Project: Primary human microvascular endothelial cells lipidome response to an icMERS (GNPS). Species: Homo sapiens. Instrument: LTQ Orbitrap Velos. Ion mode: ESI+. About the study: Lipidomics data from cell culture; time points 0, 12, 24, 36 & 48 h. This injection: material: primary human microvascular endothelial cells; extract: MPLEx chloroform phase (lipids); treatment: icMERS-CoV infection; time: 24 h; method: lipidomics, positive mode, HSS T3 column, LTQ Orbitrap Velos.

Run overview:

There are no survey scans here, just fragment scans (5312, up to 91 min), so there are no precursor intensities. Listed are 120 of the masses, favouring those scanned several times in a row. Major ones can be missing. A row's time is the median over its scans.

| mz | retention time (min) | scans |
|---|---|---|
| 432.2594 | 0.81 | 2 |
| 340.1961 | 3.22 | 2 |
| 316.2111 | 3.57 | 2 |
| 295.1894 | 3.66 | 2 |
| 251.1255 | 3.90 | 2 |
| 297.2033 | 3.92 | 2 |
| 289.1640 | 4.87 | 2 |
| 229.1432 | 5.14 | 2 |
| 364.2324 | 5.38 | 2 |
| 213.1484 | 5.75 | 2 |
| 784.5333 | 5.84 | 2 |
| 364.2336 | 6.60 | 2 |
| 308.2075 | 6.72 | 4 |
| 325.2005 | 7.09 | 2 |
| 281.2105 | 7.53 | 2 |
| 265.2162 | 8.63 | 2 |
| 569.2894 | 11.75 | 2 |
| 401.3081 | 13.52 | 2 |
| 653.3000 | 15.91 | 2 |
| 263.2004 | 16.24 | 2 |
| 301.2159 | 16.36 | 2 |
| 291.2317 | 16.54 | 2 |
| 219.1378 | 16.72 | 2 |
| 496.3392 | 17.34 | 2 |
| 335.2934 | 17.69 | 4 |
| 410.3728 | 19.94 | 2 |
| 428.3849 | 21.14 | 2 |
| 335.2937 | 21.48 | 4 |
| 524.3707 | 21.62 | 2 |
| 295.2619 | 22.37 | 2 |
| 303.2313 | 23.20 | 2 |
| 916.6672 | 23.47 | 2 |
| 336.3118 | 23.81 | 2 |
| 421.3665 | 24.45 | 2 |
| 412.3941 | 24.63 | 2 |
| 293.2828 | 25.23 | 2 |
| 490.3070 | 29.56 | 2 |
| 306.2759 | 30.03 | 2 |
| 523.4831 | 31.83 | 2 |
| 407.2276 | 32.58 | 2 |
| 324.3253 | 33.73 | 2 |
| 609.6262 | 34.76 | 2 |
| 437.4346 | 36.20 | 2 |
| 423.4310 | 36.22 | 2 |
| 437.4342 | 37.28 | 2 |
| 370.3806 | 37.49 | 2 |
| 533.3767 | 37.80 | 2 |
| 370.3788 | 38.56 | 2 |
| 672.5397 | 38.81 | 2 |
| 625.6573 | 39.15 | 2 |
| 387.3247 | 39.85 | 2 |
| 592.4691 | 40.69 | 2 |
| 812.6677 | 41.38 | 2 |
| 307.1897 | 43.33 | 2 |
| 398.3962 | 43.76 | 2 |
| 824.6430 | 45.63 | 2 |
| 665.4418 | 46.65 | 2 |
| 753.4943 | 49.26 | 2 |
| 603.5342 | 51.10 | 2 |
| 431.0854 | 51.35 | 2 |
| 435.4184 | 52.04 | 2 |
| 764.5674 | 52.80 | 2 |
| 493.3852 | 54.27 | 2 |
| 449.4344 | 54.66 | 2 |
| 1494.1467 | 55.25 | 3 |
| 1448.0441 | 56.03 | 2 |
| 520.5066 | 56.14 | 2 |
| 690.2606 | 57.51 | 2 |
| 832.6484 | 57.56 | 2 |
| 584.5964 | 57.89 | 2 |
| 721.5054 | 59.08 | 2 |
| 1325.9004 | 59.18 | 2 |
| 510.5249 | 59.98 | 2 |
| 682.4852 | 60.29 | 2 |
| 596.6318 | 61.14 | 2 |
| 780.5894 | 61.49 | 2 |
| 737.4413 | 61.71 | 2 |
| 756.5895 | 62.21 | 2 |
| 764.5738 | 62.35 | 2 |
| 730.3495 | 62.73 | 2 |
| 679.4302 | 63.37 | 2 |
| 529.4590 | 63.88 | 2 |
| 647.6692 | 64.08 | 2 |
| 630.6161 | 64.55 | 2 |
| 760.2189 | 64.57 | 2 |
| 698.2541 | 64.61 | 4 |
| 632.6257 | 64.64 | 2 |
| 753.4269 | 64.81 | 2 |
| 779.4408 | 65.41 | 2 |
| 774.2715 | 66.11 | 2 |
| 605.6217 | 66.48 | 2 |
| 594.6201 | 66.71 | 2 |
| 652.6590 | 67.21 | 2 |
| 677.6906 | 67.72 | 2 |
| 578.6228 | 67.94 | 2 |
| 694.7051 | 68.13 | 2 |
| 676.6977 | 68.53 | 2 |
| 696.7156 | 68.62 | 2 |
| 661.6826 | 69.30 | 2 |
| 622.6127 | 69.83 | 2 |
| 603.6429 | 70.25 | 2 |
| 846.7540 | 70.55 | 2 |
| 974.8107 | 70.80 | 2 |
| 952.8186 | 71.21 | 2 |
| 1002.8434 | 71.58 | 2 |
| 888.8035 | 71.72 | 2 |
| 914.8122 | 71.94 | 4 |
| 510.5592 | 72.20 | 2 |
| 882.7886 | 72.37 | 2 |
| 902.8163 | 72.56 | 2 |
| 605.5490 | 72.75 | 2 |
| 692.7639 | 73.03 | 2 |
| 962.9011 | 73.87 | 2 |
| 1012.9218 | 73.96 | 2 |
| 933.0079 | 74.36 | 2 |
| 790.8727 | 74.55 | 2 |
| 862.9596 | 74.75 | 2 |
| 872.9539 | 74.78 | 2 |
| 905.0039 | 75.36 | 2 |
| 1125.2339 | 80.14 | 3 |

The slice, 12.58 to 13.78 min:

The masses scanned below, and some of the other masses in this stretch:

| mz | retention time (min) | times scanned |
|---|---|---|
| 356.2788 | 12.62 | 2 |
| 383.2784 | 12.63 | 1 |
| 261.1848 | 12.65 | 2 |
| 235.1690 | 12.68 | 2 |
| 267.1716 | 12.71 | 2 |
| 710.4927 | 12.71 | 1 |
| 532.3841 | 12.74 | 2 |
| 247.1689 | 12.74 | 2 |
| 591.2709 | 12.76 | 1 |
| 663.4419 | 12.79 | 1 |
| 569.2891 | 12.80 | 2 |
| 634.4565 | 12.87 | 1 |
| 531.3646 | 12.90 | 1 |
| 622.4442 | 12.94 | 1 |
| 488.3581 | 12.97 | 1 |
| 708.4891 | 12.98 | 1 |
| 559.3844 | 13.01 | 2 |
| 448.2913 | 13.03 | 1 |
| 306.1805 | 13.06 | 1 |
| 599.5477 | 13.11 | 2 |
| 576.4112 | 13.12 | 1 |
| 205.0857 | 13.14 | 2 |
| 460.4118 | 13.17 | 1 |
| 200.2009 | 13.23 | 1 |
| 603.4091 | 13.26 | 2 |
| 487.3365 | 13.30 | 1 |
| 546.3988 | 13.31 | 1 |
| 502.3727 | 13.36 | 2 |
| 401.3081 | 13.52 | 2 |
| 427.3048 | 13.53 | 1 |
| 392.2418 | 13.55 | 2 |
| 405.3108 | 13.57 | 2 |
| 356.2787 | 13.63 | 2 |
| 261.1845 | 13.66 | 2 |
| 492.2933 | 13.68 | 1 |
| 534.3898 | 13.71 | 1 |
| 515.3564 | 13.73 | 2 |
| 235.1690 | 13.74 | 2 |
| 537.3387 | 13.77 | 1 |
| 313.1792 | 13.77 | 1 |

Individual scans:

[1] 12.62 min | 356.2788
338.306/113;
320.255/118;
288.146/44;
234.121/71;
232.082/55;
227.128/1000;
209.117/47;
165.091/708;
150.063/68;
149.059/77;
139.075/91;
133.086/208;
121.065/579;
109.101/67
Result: [M+NH4]+ of C20H34O4; best candidate, uncertain: CC(C)(C)CC(C)(C)c1ccc(OCCOCCOCCO)cc1.
Possible structures for C20H34O4 [M+NH4]+ (probability): CC(C)(C)CC(C)(C)c1ccc(OCCOCCOCCO)cc1 0.50 | CCCCCC(C)(C)c1ccc(OCCOCCOCCO)cc1 0.06 | other 0.44
Fragment ions: 109.101 = C8H13+ | 121.065 = C8H9O+ | 139.075 = C8H11O2+ | 149.059 = C9H9O2+ | 165.091 = C10H13O2+ | 227.128 = C12H19O4+ loss of C8H19N

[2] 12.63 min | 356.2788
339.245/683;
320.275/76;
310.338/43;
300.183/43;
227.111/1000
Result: The ion is C20H38NO4+. This scan alone may not settle the call. Much of the strong signal is not assigned to this ion.

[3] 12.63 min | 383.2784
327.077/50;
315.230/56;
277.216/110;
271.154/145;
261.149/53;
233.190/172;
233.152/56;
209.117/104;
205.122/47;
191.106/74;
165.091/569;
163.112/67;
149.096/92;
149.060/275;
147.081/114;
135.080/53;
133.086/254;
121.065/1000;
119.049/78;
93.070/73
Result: [M+H]+ of C22H38O5, probably Triton X-45(n=4), CC(C)(C)CC(C)(C)c1ccc(OCCOCCOCCOCCO)cc1.
Possible structures for C22H38O5 [M+H]+ (probability): Triton X-45(n=4), CC(C)(C)CC(C)(C)c1ccc(OCCOCCOCCOCCO)cc1 0.74 | other 0.26
Fragment ions: 93.070 = C7H9+ | 119.049 = C8H7O+ | 121.065 = C8H9O+ | 135.080 = C9H11O+ | 147.081 = C10H11O+ | 149.060 = C9H9O2+ | 149.096 = C10H13O+ | 163.112 = C11H15O+ | 165.091 = C10H13O2+ | 191.106 = C12H15O2+ | 205.122 = C13H17O2+ | 209.117 = C12H17O3+ loss of C10H22O2 | 233.190 = C16H25O+ (*CCOc1ccc(C(C)(C)CC(C)(C)C)cc1) | 271.154 = C14H23O5+ (*c1ccc(OCCOCCOCCOCCO)cc1) | 277.216 = C18H29O2+ (*CCOCCOc1ccc(C(C)(C)CC(C)(C)C)cc1)

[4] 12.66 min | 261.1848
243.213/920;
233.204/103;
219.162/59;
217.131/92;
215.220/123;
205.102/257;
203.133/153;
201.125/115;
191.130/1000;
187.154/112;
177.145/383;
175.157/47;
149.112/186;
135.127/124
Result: Best ion formula, uncertain: C17H25O2+. This scan alone may not settle the call. Much of the strong signal is not assigned to this ion.

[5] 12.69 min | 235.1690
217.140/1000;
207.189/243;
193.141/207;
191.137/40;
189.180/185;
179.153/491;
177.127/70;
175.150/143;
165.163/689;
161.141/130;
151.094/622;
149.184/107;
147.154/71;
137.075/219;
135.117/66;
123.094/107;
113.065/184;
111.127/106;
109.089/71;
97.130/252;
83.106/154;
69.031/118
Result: Best ion formula, uncertain: C15H23O2+. Much of the strong signal is not assigned to this ion.

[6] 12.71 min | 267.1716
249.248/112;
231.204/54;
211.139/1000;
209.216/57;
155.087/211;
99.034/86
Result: The ion is C12H28O4P+. This scan alone may not settle the call. Much of the strong signal is not assigned to this ion.

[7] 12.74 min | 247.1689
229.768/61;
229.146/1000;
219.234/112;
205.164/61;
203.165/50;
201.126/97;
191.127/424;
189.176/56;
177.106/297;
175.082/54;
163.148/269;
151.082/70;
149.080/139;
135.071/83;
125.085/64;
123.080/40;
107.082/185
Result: The ion is C16H23O2+. This scan alone may not settle the call. Much of the strong signal is not assigned to this ion.

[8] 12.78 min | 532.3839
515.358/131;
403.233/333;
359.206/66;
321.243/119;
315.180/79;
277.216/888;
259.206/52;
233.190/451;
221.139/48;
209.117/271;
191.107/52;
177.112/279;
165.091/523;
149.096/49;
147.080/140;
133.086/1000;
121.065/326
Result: [M+NH4]+ of C28H50O8, probably CC(C)(C)CC(C)(C)c1ccc(OCCOCCOCCOCCOCCOCCOCCO)cc1.
Possible structures for C28H50O8 [M+NH4]+ (probability): CC(C)(C)CC(C)(C)c1ccc(OCCOCCOCCOCCOCCOCCOCCO)cc1 0.74 | other 0.26
Fragment ions: 121.065 = C8H9O+ | 147.080 = C10H11O+ | 149.096 = C10H13O+ | 165.091 = C10H13O2+ | 191.107 = C12H15O2+ | 209.117 = C12H17O3+ | 233.190 = C16H25O+ (*CCOc1ccc(C(C)(C)CC(C)(C)C)cc1) | 259.206 = C18H27O+ | 277.216 = C18H29O2+ (*CCOCCOc1ccc(C(C)(C)CC(C)(C)C)cc1) | 315.180 = C16H27O6+ | 359.206 = C18H31O7+ loss of C10H23NO | 403.233 = C20H35O8+ (*c1ccc(OCCOCCOCCOCCOCCOCCOCCO)cc1) | 515.358 = C28H51O8+ loss of NH3

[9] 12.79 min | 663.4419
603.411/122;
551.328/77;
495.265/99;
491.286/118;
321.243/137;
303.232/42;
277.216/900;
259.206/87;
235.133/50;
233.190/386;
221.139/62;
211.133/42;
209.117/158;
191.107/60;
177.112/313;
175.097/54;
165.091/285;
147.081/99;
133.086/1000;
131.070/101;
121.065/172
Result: Fragments with one fitting formula: 133.086 C6H13O3+, 131.070 C6H11O3+, 121.065 C8H9O+. Ranked ion formulas (unconfirmed): C33H63N2O11+ 0.15. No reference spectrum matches.

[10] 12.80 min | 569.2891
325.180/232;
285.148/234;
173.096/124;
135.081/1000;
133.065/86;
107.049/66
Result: [M+H]+ of C36H40O6; a weak lead is CC(C)(c1ccc(O)cc1)c1ccc(OCC(O)COc2ccc(C(C)(C)c3ccc(OCC4CO4)cc3)cc2)cc1 or something close to it. Likely class: Benzene and substituted derivatives.
Fragment ions: 107.049 = C7H7O+ | 133.065 = C9H9O+ | 135.081 = C9H11O+ | 173.096 = C12H13O+ | 285.148 = C18H21O3+ | 325.180 = C21H25O3+

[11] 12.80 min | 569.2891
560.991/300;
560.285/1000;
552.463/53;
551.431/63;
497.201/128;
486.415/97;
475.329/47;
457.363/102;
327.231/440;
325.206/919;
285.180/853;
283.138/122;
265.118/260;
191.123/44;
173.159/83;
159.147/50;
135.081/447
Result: Best ion formula, uncertain: C36H41O6+. This scan alone may not settle the call. Much of the strong signal is not assigned to this ion.

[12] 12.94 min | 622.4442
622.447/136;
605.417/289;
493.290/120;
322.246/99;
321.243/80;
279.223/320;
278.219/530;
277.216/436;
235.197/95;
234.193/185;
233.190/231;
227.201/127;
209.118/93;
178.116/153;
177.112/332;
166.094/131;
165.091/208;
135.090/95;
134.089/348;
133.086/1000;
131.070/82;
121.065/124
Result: Precursor loses NH3 to 605.417. Fragments with one fitting formula: 133.086 C6H13O3+, 131.070 C6H11O3+, 121.065 C8H9O+. Ranked ion formulas (unconfirmed): C34H60N3O7+ 0.15. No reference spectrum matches.

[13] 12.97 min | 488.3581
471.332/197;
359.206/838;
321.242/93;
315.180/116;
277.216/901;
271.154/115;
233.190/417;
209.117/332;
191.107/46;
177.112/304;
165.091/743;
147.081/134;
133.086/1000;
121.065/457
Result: [M+NH4]+ of C26H46O7, probably CC(C)(C)CC(C)(C)c1ccc(OCCOCCOCCOCCOCCOCCO)cc1.
Possible structures for C26H46O7 [M+NH4]+ (probability): CC(C)(C)CC(C)(C)c1ccc(OCCOCCOCCOCCOCCOCCO)cc1 0.73 | other 0.27
Fragment ions: 121.065 = C8H9O+ | 147.081 = C10H11O+ | 165.091 = C10H13O2+ | 191.107 = C12H15O2+ | 209.117 = C12H17O3+ | 233.190 = C16H25O+ (*CCOc1ccc(C(C)(C)CC(C)(C)C)cc1) | 271.154 = C14H23O5+ | 315.180 = C16H27O6+ loss of C10H23NO | 359.206 = C18H31O7+ (*c1ccc(OCCOCCOCCOCCOCCOCCO)cc1) | 471.332 = C26H47O7+ loss of NH3

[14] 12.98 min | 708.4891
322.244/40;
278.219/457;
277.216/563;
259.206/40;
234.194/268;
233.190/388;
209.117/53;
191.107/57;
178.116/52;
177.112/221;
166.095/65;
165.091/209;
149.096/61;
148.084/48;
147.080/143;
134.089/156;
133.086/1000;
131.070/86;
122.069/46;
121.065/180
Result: [M+NH4]+ of C36H66O12; a weak lead is CCCCCCCCc1ccc(OCCOCCOCCOCCOCCOCCOCCOCCOCCOCCOCCO)cc1 or something close to it.
Possible structures for C36H66O12 [M+NH4]+ (probability): CCCCCCCCc1ccc(OCCOCCOCCOCCOCCOCCOCCOCCOCCOCCOCCO)cc1 0.21 | Octoxynol-11, CC(C)(C)CC(C)(C)c1ccc(OCCOCCOCCOCCOCCOCCOCCOCCOCCOCCOCCO)cc1 0.19 | other 0.60
Fragment ions: 121.065 = C8H9O+ | 131.070 = C6H11O3+ | 133.086 = C6H13O3+ | 147.080 = C10H11O+ | 149.096 = C10H13O+ | 165.091 = C10H13O2+ | 177.112 = C8H17O4+ | 191.107 = C12H15O2+ | 209.117 = C12H17O3+ | 233.190 = C16H25O+ | 259.206 = C18H27O+ | 277.216 = C18H29O2+

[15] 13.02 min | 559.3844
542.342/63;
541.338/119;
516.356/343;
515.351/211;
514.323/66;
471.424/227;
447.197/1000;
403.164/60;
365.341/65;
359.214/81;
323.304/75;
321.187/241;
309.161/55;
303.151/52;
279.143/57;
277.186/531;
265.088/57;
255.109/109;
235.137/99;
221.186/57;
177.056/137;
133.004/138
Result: The ion is C30H55O9+. This scan alone may not settle the call. Much of the strong signal is not assigned to this ion.

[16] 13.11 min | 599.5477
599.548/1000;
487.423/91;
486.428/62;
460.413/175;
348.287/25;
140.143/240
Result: Ion C35H67N8+, likely [M+H]+ of C35H66N8; structure open. Likely class: Organonitrogen compounds.
Possible structures for C35H66N8 [M+H]+ (probability): CC(C)(C)CC(C)(C)Nc1nc2nc(n1)N(C1CC(C)(C)NC(C)(C)C1)CCCCCCN2C1CC(C)(C)NC(C)(C)C1 0.25 | Cc1nc(NC2CCCCC2)nc(N(CCCCCCN(C)C2CC(C)(C)NC(C)(C)C2)C2CC(C)(C)NC(C)(C)C2)n1 0.06 | other 0.69
Fragment ions: 140.143 = C9H18N+ | 348.287 = C18H34N7+ | 460.413 = C26H50N7+ loss of C9H17N | 486.428 = C28H52N7+ loss of C7H15N | 487.423 = C27H51N8+ loss of C8H16 | 599.548 = C35H67N8+ (precursor)

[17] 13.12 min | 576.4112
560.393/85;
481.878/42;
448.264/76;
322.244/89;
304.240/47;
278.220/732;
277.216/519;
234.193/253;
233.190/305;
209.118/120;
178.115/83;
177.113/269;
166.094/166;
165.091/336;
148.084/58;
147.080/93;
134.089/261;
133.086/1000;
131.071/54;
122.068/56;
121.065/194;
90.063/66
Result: [M+NH4]+ of C30H54O9; a weak lead is Anapoe-X-114, CC(C)(C)CC(C)(C)c1ccc(OCCOCCOCCOCCOCCOCCOCCOCCO)cc1 or something close to it.
Possible structures for C30H54O9 [M+NH4]+ (probability): Anapoe-X-114, CC(C)(C)CC(C)(C)c1ccc(OCCOCCOCCOCCOCCOCCOCCOCCO)cc1 0.47 | CCCCCCCCc1ccc(OCCOCCOCCOCCOCCOCCOCCOCCO)cc1 0.08 | other 0.45
Fragment ions: 121.065 = C8H9O+ | 133.086 = C6H13O3+ | 147.080 = C10H11O+ | 165.091 = C10H13O2+ | 177.113 = C8H17O4+ | 209.118 = C12H17O3+ | 233.190 = C16H25O+ | 277.216 = C18H29O2+

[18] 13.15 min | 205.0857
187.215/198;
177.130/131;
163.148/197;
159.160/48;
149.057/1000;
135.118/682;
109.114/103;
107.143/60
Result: Best ion formula, uncertain: C12H13O3+. This scan alone may not settle the call. Much of the strong signal is not assigned to this ion.

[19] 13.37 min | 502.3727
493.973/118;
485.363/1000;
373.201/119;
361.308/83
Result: The ion is C27H52NO7+. This scan alone may not settle the call. Much of the strong signal is not assigned to this ion.

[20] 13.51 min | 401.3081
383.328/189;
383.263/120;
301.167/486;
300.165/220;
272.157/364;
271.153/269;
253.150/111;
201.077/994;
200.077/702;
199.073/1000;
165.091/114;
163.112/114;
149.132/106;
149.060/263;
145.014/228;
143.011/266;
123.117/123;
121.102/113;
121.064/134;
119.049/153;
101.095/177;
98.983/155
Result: Fragments with one fitting formula: 163.112 C11H15O+, 149.132 C11H17+, 123.117 C9H15+, 121.102 C9H13+. Formula: undetermined. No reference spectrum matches.

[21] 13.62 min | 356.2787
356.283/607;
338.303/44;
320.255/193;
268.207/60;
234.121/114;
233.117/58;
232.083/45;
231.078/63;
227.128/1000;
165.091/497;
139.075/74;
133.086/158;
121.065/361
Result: Ranked ion formulas (unconfirmed): C20H38NO4+ 0.63. If C20H38NO4+: fragments: 268.207 C19H26N+, 227.128 C12H19O4+, 165.091 C10H13O2+, 139.075 C8H11O2+, 121.065 C8H9O+. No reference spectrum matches.

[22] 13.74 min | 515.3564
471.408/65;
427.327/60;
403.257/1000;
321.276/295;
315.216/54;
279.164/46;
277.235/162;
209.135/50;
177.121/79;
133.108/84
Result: The ion is C28H51O8+. This scan alone may not settle the call. Much of the strong signal is not assigned to this ion.

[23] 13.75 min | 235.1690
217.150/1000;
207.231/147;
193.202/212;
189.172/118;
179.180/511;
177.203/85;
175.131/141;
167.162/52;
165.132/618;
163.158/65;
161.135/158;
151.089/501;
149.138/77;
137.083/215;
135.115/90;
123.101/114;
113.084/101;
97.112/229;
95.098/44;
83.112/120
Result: Best ion formula, uncertain: C15H23O2+. Much of the strong signal is not assigned to this ion.

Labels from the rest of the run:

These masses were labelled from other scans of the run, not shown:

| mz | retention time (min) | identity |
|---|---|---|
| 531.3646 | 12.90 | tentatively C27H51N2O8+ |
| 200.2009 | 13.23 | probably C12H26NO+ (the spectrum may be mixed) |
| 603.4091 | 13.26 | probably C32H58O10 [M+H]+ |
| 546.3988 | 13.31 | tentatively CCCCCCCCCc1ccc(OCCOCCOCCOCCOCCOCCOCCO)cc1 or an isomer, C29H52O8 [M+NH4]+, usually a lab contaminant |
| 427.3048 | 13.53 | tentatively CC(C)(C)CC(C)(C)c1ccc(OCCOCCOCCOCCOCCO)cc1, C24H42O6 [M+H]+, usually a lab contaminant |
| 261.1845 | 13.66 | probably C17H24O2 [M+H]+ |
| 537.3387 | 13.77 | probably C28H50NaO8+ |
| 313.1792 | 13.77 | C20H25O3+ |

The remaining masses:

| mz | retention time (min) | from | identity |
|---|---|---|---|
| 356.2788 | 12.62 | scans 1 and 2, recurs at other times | tentatively CC(C)(C)CC(C)(C)c1ccc(OCCOCCOCCO)cc1, C20H34O4 [M+NH4]+, usually a lab contaminant (perhaps background, or a peak's tail) |
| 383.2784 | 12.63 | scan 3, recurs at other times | likely Triton X-45(n=4), C22H38O5 [M+H]+, usually a lab contaminant (perhaps background, or a peak's tail) |
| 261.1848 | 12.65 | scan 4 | tentatively C17H25O2+ (the spectrum may be mixed) |
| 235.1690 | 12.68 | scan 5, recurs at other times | tentatively C15H23O2+ (the spectrum may be mixed) (perhaps background, or a peak's tail) |
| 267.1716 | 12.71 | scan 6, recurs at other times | probably C12H28O4P+ (the spectrum may be mixed) (perhaps background, or a peak's tail) |
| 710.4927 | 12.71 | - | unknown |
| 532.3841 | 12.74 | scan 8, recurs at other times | likely CC(C)(C)CC(C)(C)c1ccc(OCCOCCOCCOCCOCCOCCOCCO)cc1, C28H50O8 [M+NH4]+, usually a lab contaminant (perhaps background, or a peak's tail) |
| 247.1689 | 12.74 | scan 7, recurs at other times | probably C16H23O2+ (the spectrum may be mixed) (perhaps background, or a peak's tail) |
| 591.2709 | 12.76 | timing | probably [M+Na]+ of the molecule that gives 569.2891 (C36H40O6), usually a lab contaminant |
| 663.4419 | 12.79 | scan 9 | unknown |
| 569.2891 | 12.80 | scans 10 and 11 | tentatively CC(C)(c1ccc(O)cc1)c1ccc(OCC(O)COc2ccc(C(C)(C)c3ccc(OCC4CO4)cc3)cc2)cc1 or an isomer, C36H40O6 [M+H]+, usually a lab contaminant |
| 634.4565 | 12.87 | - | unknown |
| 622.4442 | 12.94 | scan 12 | unknown |
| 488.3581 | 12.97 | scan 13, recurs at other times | likely CC(C)(C)CC(C)(C)c1ccc(OCCOCCOCCOCCOCCOCCO)cc1, C26H46O7 [M+NH4]+, usually a lab contaminant (perhaps background, or a peak's tail) |
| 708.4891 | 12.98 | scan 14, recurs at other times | tentatively CCCCCCCCc1ccc(OCCOCCOCCOCCOCCOCCOCCOCCOCCOCCOCCO)cc1 or an isomer, C36H66O12 [M+NH4]+, usually a lab contaminant (perhaps background, or a peak's tail) |
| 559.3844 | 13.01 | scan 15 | probably C30H55O9+ (the spectrum may be mixed) |
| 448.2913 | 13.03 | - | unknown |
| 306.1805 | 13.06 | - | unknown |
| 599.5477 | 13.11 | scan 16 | probably C35H66N8 [M+H]+ |
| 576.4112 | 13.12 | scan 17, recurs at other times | tentatively Anapoe-X-114 or an isomer, C30H54O9 [M+NH4]+, usually a lab contaminant (perhaps background, or a peak's tail) |
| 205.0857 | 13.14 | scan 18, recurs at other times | tentatively C12H13O3+ (the spectrum may be mixed) (perhaps background, or a peak's tail) |
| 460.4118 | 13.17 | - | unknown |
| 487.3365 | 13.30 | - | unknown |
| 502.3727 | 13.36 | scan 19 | probably C27H52NO7+ (the spectrum may be mixed), in a PEG-type series, so probably a contaminant |
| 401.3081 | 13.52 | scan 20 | unknown |
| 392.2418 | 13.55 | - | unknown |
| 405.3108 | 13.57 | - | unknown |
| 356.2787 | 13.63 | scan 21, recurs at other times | unknown (perhaps background, or a peak's tail) |
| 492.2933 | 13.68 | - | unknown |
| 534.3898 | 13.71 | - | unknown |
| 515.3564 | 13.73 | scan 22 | probably C28H51O8+ (the spectrum may be mixed) |
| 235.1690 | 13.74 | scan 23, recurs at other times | tentatively C15H23O2+ (the spectrum may be mixed) (perhaps background, or a peak's tail) |

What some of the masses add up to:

- At 12.80 min, 2 masses probably come from one molecule, tentatively CC(C)(c1ccc(O)cc1)c1ccc(OCC(O)COc2ccc(C(C)(C)c3ccc(OCC4CO4)cc3)cc2)cc1 or an isomer (C36H40O6), usually a lab contaminant: 569.2891 [M+H]+ and 591.2709 [M+Na]+.